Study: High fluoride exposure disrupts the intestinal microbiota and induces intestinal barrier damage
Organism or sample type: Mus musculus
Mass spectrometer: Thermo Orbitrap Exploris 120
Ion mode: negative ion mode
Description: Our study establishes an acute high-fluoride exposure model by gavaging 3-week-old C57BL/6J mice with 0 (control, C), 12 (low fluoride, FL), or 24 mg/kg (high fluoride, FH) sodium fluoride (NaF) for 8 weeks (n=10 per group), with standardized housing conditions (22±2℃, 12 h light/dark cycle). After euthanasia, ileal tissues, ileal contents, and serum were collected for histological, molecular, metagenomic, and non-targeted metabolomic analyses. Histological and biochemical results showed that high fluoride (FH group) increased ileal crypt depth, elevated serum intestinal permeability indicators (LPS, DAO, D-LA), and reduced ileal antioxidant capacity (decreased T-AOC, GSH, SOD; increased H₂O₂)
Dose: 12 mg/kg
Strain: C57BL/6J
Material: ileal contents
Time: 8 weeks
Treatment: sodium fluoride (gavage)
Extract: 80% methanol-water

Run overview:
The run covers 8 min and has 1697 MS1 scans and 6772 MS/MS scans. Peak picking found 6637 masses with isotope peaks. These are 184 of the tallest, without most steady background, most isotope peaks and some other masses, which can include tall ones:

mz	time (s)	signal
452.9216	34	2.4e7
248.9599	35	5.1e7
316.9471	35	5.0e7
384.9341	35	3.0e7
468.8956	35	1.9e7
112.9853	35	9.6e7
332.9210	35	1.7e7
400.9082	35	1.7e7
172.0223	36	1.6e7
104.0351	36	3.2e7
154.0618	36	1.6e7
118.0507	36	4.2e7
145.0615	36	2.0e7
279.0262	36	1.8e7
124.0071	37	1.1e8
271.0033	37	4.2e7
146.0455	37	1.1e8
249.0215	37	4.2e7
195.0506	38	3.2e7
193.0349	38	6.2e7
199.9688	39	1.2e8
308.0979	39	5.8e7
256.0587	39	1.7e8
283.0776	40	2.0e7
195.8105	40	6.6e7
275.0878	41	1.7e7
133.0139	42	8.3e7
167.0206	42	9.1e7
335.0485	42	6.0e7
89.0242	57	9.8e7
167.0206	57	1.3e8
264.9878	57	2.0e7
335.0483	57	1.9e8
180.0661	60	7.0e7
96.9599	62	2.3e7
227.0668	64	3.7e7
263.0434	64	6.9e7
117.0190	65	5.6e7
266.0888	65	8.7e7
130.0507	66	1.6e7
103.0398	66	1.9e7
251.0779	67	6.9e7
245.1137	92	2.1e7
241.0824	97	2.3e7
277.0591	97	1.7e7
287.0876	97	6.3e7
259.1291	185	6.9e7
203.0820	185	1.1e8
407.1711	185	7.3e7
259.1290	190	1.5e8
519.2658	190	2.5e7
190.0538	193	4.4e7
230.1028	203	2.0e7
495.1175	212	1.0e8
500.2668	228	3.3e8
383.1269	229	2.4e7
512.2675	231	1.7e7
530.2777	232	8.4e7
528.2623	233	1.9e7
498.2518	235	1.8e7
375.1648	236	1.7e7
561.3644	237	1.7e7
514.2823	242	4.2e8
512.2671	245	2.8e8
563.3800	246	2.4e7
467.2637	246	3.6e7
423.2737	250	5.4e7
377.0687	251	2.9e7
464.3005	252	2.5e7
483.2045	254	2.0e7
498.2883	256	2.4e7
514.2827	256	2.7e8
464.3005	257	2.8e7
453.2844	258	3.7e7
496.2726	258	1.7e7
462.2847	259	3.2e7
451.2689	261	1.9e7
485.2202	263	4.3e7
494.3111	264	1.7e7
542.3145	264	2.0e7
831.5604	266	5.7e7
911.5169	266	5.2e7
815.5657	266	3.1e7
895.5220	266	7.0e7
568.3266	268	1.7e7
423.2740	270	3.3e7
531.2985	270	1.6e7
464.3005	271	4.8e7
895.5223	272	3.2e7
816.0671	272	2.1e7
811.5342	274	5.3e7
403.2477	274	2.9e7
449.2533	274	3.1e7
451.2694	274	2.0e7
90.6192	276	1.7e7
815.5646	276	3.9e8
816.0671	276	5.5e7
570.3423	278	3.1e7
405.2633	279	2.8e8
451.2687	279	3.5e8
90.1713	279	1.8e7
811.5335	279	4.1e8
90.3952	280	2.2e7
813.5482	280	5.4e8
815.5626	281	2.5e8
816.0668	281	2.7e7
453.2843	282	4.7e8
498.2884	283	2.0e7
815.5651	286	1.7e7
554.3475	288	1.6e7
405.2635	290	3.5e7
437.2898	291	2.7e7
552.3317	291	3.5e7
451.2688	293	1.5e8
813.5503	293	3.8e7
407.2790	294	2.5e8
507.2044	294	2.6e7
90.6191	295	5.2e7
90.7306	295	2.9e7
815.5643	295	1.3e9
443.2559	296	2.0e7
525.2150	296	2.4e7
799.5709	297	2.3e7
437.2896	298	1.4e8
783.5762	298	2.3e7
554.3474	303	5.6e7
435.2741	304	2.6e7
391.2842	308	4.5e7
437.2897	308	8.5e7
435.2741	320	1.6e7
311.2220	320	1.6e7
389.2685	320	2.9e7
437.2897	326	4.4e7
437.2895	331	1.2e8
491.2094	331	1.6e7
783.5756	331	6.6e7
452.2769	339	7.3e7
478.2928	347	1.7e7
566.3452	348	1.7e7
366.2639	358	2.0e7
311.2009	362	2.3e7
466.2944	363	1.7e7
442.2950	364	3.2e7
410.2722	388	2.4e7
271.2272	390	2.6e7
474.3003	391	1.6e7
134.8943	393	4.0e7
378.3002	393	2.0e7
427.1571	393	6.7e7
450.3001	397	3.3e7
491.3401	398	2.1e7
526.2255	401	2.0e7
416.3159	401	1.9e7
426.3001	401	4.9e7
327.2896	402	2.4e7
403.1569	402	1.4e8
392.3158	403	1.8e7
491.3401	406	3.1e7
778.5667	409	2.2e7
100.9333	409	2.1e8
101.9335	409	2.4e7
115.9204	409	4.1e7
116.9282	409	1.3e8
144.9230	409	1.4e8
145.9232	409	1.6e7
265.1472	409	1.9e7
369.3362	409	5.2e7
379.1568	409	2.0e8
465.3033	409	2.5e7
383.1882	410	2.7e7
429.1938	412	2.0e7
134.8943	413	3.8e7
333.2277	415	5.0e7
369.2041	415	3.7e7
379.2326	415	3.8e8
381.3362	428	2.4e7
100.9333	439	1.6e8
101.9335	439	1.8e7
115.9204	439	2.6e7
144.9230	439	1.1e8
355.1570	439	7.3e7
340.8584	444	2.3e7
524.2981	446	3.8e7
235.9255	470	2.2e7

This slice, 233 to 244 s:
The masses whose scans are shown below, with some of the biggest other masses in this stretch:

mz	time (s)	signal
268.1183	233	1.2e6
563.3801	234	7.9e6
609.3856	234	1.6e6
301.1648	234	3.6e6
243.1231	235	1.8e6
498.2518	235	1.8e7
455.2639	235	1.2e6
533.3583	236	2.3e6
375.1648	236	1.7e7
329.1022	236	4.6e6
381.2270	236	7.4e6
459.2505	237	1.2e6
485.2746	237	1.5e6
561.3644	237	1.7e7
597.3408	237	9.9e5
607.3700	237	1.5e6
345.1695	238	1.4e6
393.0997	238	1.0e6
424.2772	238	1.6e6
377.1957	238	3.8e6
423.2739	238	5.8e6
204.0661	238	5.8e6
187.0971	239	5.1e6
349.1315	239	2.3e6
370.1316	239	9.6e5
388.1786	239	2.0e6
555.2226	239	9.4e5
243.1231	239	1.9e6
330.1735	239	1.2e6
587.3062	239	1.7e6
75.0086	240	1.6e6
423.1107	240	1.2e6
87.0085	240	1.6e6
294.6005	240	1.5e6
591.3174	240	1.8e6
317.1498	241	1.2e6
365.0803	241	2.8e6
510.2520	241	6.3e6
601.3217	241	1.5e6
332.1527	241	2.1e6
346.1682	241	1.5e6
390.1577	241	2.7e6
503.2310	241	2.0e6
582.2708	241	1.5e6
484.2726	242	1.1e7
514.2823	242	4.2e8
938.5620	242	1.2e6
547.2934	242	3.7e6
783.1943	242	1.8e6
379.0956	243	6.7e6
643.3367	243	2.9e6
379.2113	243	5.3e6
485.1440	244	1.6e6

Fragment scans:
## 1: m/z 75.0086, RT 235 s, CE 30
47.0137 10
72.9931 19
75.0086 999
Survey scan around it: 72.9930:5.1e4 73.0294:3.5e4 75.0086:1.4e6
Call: The ion is C2H3O3-. A better scan would help confirm this.

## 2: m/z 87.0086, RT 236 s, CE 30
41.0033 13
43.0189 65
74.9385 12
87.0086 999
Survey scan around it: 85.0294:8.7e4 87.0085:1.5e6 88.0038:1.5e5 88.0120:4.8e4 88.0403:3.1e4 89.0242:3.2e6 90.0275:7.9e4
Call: The ion is C3H3O3-.
Peaks:
  87.0086 C3H3O3- precursor
  43.0189 C2H3O- loss of CO2
  41.0033 C2HO- loss of CH2O2

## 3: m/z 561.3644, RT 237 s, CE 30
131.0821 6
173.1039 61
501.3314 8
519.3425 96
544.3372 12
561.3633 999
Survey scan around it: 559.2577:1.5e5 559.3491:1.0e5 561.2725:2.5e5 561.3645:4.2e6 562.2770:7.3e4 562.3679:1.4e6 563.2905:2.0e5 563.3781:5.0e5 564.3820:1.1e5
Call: Likely formula C30H50N4O6 ([M-H]-, ion C30H49N4O6-). Likely class: Steroids and steroid derivatives.
Peaks:
  561.3633 C30H49N4O6- precursor
  544.3372 C30H46N3O6- loss of NH3
  519.3425 C29H47N2O6- loss of CH2N2
  501.3314 C29H45N2O5- loss of CH4N2O
  173.1039 C6H13N4O2-
  131.0821 C5H11N2O2-
Structure candidates for C30H50N4O6 [M-H]-, most likely first:
  CC(CCC(=O)NC(CCCNC(=N)N)C(=O)O)C1CCC2C3C(O)CC4CC(=O)CCC4(C)C3CC(O)C12C (in silico) (0.10)
  CC(CCC(=O)NC(CCCNC(=N)N)C(=O)O)C1CCC2C3C(=O)C(O)C4CC(O)CCC4(C)C3CCC12C (in silico) (0.04)
  not listed (0.86)

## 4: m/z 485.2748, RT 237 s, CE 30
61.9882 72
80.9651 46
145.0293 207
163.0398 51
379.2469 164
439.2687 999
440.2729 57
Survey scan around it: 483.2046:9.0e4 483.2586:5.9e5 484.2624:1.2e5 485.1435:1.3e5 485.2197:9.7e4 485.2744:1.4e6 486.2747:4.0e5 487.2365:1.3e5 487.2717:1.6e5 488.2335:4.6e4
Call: The ion is C25H41O9-.
Peaks:
  439.2687 C24H39O7- loss of CH2O2
  163.0398 C9H7O3-
  145.0293 C9H5O2-

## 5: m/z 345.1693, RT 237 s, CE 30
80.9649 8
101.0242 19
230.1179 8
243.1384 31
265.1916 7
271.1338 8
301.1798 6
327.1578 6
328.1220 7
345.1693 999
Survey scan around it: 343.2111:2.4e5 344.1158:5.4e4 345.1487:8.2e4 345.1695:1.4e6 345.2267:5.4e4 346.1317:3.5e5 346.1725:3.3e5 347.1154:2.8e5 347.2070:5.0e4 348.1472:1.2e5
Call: Mass differences fit H2O to 327.1578, CO2 to 301.1798. Ranked ion formulas (unconfirmed): C20H25O5- 0.94. If right, neutral C20H26O5, [M-H]-. If C20H25O5-: peaks explained: 301.1798 C19H25O3-, 271.1338 C17H19O3-, 243.1384 C16H19O2-, 101.0242 C4H5O3-.

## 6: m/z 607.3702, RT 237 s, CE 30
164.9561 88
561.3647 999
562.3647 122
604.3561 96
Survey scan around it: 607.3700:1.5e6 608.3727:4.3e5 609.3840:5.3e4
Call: Comes out with scan 3, and together they fit one molecule, C30H50N4O6, as [M-H]- there and [M+HCOO]- here. So this ion is probably C31H51N4O8-.
Peaks:
  561.3647 C30H49N4O6- loss of CH2O2

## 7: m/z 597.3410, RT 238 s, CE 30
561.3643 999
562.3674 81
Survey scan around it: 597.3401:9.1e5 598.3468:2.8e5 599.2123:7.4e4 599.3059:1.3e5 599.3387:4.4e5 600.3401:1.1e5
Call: Elutes with scan 3, and together they fit one molecule, C30H50N4O6, as [M-H]- there and [M+Cl]- here. So this ion is probably C30H50ClN4O6-.
Peaks:
  561.3643 C30H49N4O6- loss of HCl

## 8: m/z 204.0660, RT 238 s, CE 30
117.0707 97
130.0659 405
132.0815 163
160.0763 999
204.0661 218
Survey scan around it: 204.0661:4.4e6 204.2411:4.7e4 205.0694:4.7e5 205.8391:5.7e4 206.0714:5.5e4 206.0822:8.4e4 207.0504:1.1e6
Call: Likely formula C11H11NO3 ([M-H]-, ion C11H10NO3-).
Peaks:
  204.0661 C11H10NO3- precursor
  160.0763 C10H10NO- loss of CO2
  132.0815 C9H10N- loss of C2O3
  130.0659 C9H8N- loss of C2H2O3
  117.0707 C9H9- loss of C2HNO3
Structure candidates for C11H11NO3 [M-H]-, most likely first:
  N-Cinnamoylglycine, O=C(O)CNC(=O)C=Cc1ccccc1 (0.48)
  not listed (0.52)

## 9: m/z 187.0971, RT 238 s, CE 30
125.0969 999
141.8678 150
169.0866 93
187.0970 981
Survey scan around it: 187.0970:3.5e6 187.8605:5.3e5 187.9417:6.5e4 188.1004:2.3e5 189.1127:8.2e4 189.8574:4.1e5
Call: Likely formula C9H16O4 ([M-H]-, ion C9H15O4-).
Peaks:
  187.0970 C9H15O4- precursor
  169.0866 C9H13O3- loss of H2O
  125.0969 C8H13O- loss of CH2O3
Structure candidates for C9H16O4 [M-H]-, most likely first:
  Azelaic acid, O=C(O)CCCCCCCC(=O)O (0.30)
  not listed (0.70)

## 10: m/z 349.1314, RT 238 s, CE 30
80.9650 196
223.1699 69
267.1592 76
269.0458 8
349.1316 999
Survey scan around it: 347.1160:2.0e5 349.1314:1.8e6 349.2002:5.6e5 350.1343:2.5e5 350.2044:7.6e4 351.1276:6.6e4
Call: Best ion formula, uncertain: C15H23O9-. The selected precursor is its M+2 isotope peak.

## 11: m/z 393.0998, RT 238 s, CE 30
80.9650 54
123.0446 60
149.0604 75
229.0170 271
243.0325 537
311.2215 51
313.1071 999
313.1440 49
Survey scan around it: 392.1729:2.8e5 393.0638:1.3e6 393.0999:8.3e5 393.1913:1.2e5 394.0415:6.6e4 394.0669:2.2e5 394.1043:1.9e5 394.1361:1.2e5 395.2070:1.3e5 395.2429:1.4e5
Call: Likely formula C19H22O7S ([M-H]-, ion C19H21O7S-). A better scan would help confirm this. The spectrum may be mixed.
Peaks:
  313.1440 C19H21O4- loss of SO3
  313.1071 C18H17O5- loss of CH4O2S
  243.0325 C10H11O5S-
  229.0170 C9H9O5S-
  149.0604 C9H9O2-
  123.0446 C7H7O2-
  80.9650 HO3S-

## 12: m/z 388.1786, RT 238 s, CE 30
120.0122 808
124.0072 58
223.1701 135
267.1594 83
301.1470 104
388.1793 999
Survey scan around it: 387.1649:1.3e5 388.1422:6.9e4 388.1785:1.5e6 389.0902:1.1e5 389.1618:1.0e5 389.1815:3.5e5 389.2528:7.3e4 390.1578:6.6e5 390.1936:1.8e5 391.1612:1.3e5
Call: Ranked ion formulas (unconfirmed): C18H30NO6S- 0.74. If right, neutral C18H31NO6S, [M-H]-. If C18H30NO6S-: fragments: 301.1470 C15H25O4S-, 267.1594 C15H23O4-, 223.1701 C14H23O2-, 124.0072 C2H6NO3S-, 120.0122 C3H6NO2S-.

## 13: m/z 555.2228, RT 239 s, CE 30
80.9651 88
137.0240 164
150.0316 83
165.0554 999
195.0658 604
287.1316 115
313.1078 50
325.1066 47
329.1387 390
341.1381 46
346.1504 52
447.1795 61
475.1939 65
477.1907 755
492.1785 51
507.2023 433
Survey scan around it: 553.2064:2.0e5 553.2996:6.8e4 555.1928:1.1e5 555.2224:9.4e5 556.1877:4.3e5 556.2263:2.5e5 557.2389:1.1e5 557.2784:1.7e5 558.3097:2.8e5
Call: Likely formula C30H36O10 ([M-H]-, ion C30H35O10-).
Peaks:
  507.2023 C29H31O8- loss of CH4O2
  477.1907 C28H29O7- loss of C2H6O3
  447.1795 C27H27O6-
  341.1381 C20H21O5-
  329.1387 C19H21O5-
  325.1066 C19H17O5-
  313.1078 C18H17O5-
  195.0658 C10H11O4-
  165.0554 C9H9O3-
  137.0240 C7H5O3-
Structure candidates for C30H36O10 [M-H]-, most likely first:
  COc1cc(C(O)C(CO)Oc2ccc(CC3COC(c4ccc(O)c(OC)c4)C3CO)cc2OC)ccc1O (0.08)
  COc1cc(CC2COC(c3ccc(OC(CO)C(O)c4ccc(O)c(OC)c4)c(OC)c3)C2CO)ccc1O (0.07)
  not listed (0.85)

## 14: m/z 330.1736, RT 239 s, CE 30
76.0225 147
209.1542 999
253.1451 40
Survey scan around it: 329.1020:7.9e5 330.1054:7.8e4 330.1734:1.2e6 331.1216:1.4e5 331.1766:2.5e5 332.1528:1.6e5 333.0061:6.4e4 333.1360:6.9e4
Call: Ranked ion formulas (unconfirmed): C16H28NO4S- 0.87. If right, neutral C16H29NO4S, [M-H]-. If C16H28NO4S-: assigned product ions: 209.1542 C13H21O2-, 76.0225 C2H6NS-.

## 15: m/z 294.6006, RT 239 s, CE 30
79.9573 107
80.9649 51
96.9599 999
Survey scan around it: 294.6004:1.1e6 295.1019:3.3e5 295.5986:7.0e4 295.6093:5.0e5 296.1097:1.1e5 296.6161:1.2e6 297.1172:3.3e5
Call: Reads as inorganic or metal-containing ion. A better scan would help confirm this.

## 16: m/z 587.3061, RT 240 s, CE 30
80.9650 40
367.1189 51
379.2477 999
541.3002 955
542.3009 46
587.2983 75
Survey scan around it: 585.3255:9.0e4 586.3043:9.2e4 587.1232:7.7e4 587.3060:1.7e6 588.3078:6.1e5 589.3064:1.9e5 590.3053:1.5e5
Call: Best ion formula, uncertain: C29H47O12-.
Peaks:
  541.3002 C28H45O10- loss of CH2O2
  379.2477 C22H35O5-

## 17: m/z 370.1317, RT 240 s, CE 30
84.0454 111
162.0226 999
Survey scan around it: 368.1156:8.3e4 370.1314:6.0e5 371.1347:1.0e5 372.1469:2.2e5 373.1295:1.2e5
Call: Ranked ion formulas (unconfirmed): C19H21N3O3P- 0.51; C17H24NO6S- 0.47. If right, neutral C19H22N3O3P, [M-H]-.

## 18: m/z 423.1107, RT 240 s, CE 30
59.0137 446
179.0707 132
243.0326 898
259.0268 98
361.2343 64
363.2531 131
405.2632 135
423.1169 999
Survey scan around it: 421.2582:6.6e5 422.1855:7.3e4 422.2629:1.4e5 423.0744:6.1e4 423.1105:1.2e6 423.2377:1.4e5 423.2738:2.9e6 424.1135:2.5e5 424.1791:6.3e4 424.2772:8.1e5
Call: Ranked ion formulas (unconfirmed): C22H20N2O5P- 0.10. The spectrum may be mixed.

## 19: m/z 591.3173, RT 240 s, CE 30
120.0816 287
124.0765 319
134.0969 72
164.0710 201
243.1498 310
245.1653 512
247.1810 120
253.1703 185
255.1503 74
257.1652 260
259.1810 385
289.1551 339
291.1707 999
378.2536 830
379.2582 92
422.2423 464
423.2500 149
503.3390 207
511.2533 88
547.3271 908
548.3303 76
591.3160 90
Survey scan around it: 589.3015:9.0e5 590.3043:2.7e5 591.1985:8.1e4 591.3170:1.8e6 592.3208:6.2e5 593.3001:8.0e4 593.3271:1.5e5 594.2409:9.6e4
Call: Likely formula C33H44N4O6 ([M-H]-, ion C33H43N4O6-). Likely class: Tetrapyrroles and derivatives.
Peaks:
  591.3160 C33H43N4O6- precursor
  547.3271 C32H43N4O4- loss of CO2
  503.3390 C31H43N4O2- loss of C2O4
  423.2500 C22H35N2O6-
  422.2423 C22H34N2O6-•
  378.2536 C24H32N3O-
  291.1707 C16H23N2O3-
  289.1551 C16H21N2O3-
  259.1810 C16H23N2O-
  257.1652 C16H21N2O-
  255.1503 C16H19N2O-
  253.1703 C17H21N2-
  247.1810 C15H23N2O-
  245.1653 C15H21N2O-
  243.1498 C15H19N2O-
  164.0710 C9H10NO2-
  134.0969 C9H12N-
  124.0765 C7H10NO-
  120.0816 C8H10N-

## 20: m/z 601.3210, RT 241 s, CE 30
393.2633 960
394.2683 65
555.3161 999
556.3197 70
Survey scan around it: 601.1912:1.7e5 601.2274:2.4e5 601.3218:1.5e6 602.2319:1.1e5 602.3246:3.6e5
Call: Best ion formula, uncertain: C30H49O12-.
Peaks:
  555.3161 C29H47O10- loss of CH2O2
  393.2633 C23H37O5-

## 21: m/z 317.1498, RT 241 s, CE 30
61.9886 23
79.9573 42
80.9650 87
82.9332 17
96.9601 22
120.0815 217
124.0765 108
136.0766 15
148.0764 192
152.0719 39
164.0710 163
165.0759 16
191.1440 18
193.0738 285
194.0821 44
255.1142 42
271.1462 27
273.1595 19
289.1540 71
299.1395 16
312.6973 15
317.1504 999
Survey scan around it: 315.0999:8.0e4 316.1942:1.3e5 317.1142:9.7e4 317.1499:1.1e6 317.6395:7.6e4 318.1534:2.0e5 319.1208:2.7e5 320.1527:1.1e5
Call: Best ion formula, uncertain: C17H21N2O4-.
Peaks:
  317.1504 C17H21N2O4- precursor
  299.1395 C17H19N2O3- loss of H2O
  273.1595 C16H21N2O2- loss of CO2
  255.1142 C15H15N2O2- loss of C2H6O2
  194.0821 C10H12NO3-
  193.0738 C10H11NO3-•
  191.1440 C13H19O-
  164.0710 C9H10NO2-
  152.0719 C8H10NO2-
  148.0764 C9H10NO-
  136.0766 C8H10NO-
  124.0765 C7H10NO-
  120.0815 C8H10N-

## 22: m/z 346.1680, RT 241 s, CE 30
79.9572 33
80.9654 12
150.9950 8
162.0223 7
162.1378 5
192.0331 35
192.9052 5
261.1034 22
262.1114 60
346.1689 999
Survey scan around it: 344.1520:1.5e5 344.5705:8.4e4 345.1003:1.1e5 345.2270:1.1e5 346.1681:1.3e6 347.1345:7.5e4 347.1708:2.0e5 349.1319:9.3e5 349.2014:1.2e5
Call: Ranked ion formulas (unconfirmed): C16H28NO5S- 0.47.

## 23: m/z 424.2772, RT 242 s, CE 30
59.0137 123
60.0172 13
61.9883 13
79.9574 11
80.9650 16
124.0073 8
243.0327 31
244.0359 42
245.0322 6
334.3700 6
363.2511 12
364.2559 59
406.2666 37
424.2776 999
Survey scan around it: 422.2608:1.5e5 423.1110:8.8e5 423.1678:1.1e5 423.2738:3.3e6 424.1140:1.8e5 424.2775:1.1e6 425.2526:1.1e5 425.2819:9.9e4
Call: The ion is C24H39O6-. The selected precursor is its M+1 isotope peak.

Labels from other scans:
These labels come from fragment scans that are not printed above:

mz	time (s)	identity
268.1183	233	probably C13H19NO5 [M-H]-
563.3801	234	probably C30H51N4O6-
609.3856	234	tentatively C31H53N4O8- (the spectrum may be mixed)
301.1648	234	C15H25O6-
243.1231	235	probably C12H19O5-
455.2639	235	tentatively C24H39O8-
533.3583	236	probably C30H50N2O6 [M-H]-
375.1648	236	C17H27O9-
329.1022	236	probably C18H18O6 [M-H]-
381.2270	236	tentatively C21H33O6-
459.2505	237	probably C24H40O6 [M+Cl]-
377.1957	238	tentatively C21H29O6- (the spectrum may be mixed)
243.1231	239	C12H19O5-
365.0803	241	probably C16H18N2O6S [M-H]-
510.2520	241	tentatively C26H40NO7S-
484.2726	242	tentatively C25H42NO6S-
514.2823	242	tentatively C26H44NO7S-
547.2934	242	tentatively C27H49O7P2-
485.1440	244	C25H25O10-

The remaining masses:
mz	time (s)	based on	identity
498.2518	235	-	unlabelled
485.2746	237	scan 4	C25H41O9-
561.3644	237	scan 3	probably C30H50N4O6 [M-H]-
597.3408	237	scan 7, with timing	probably [M+Cl]- of the molecule that gives 561.3644 (C30H50N4O6)
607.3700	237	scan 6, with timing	probably [M+HCOO]- of the molecule that gives 561.3644 (C30H50N4O6)
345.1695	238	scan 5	unlabelled
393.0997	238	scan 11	probably C19H22O7S [M-H]- (the spectrum may be mixed)
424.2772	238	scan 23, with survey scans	probably an isotope peak of 423.2739
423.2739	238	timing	probably [M-H]- of the molecule that gives 459.2505 (C24H40O6)
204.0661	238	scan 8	probably C11H11NO3 [M-H]-
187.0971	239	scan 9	probably C9H16O4 [M-H]-
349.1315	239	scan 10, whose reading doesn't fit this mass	unlabelled
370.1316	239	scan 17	unlabelled
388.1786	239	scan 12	unlabelled
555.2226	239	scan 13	probably C30H36O10 [M-H]-
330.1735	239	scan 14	unlabelled
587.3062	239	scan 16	tentatively C29H47O12-
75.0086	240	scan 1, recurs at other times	probably C2H3O3- (perhaps background, or a peak's tail)
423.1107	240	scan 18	unlabelled
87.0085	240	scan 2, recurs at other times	C3H3O3- (perhaps background, or a peak's tail)
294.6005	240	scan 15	probably an inorganic or metal-containing ion
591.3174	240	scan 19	probably C33H44N4O6 [M-H]-
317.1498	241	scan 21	tentatively C17H21N2O4-
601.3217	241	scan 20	tentatively C30H49O12-
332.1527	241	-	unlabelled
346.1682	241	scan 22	unlabelled
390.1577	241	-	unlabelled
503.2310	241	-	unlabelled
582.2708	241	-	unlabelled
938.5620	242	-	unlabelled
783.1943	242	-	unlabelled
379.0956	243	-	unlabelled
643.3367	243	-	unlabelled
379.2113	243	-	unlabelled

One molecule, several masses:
- At 237 s, 2 masses probably come from one molecule, C24H40O6: 459.2505 [M+Cl]- and 423.2739 [M-H]-.
- At 237 s, 3 masses probably come from one molecule, C30H50N4O6: 561.3644 [M-H]-, 607.3700 [M+HCOO]- and 597.3408 [M+Cl]-.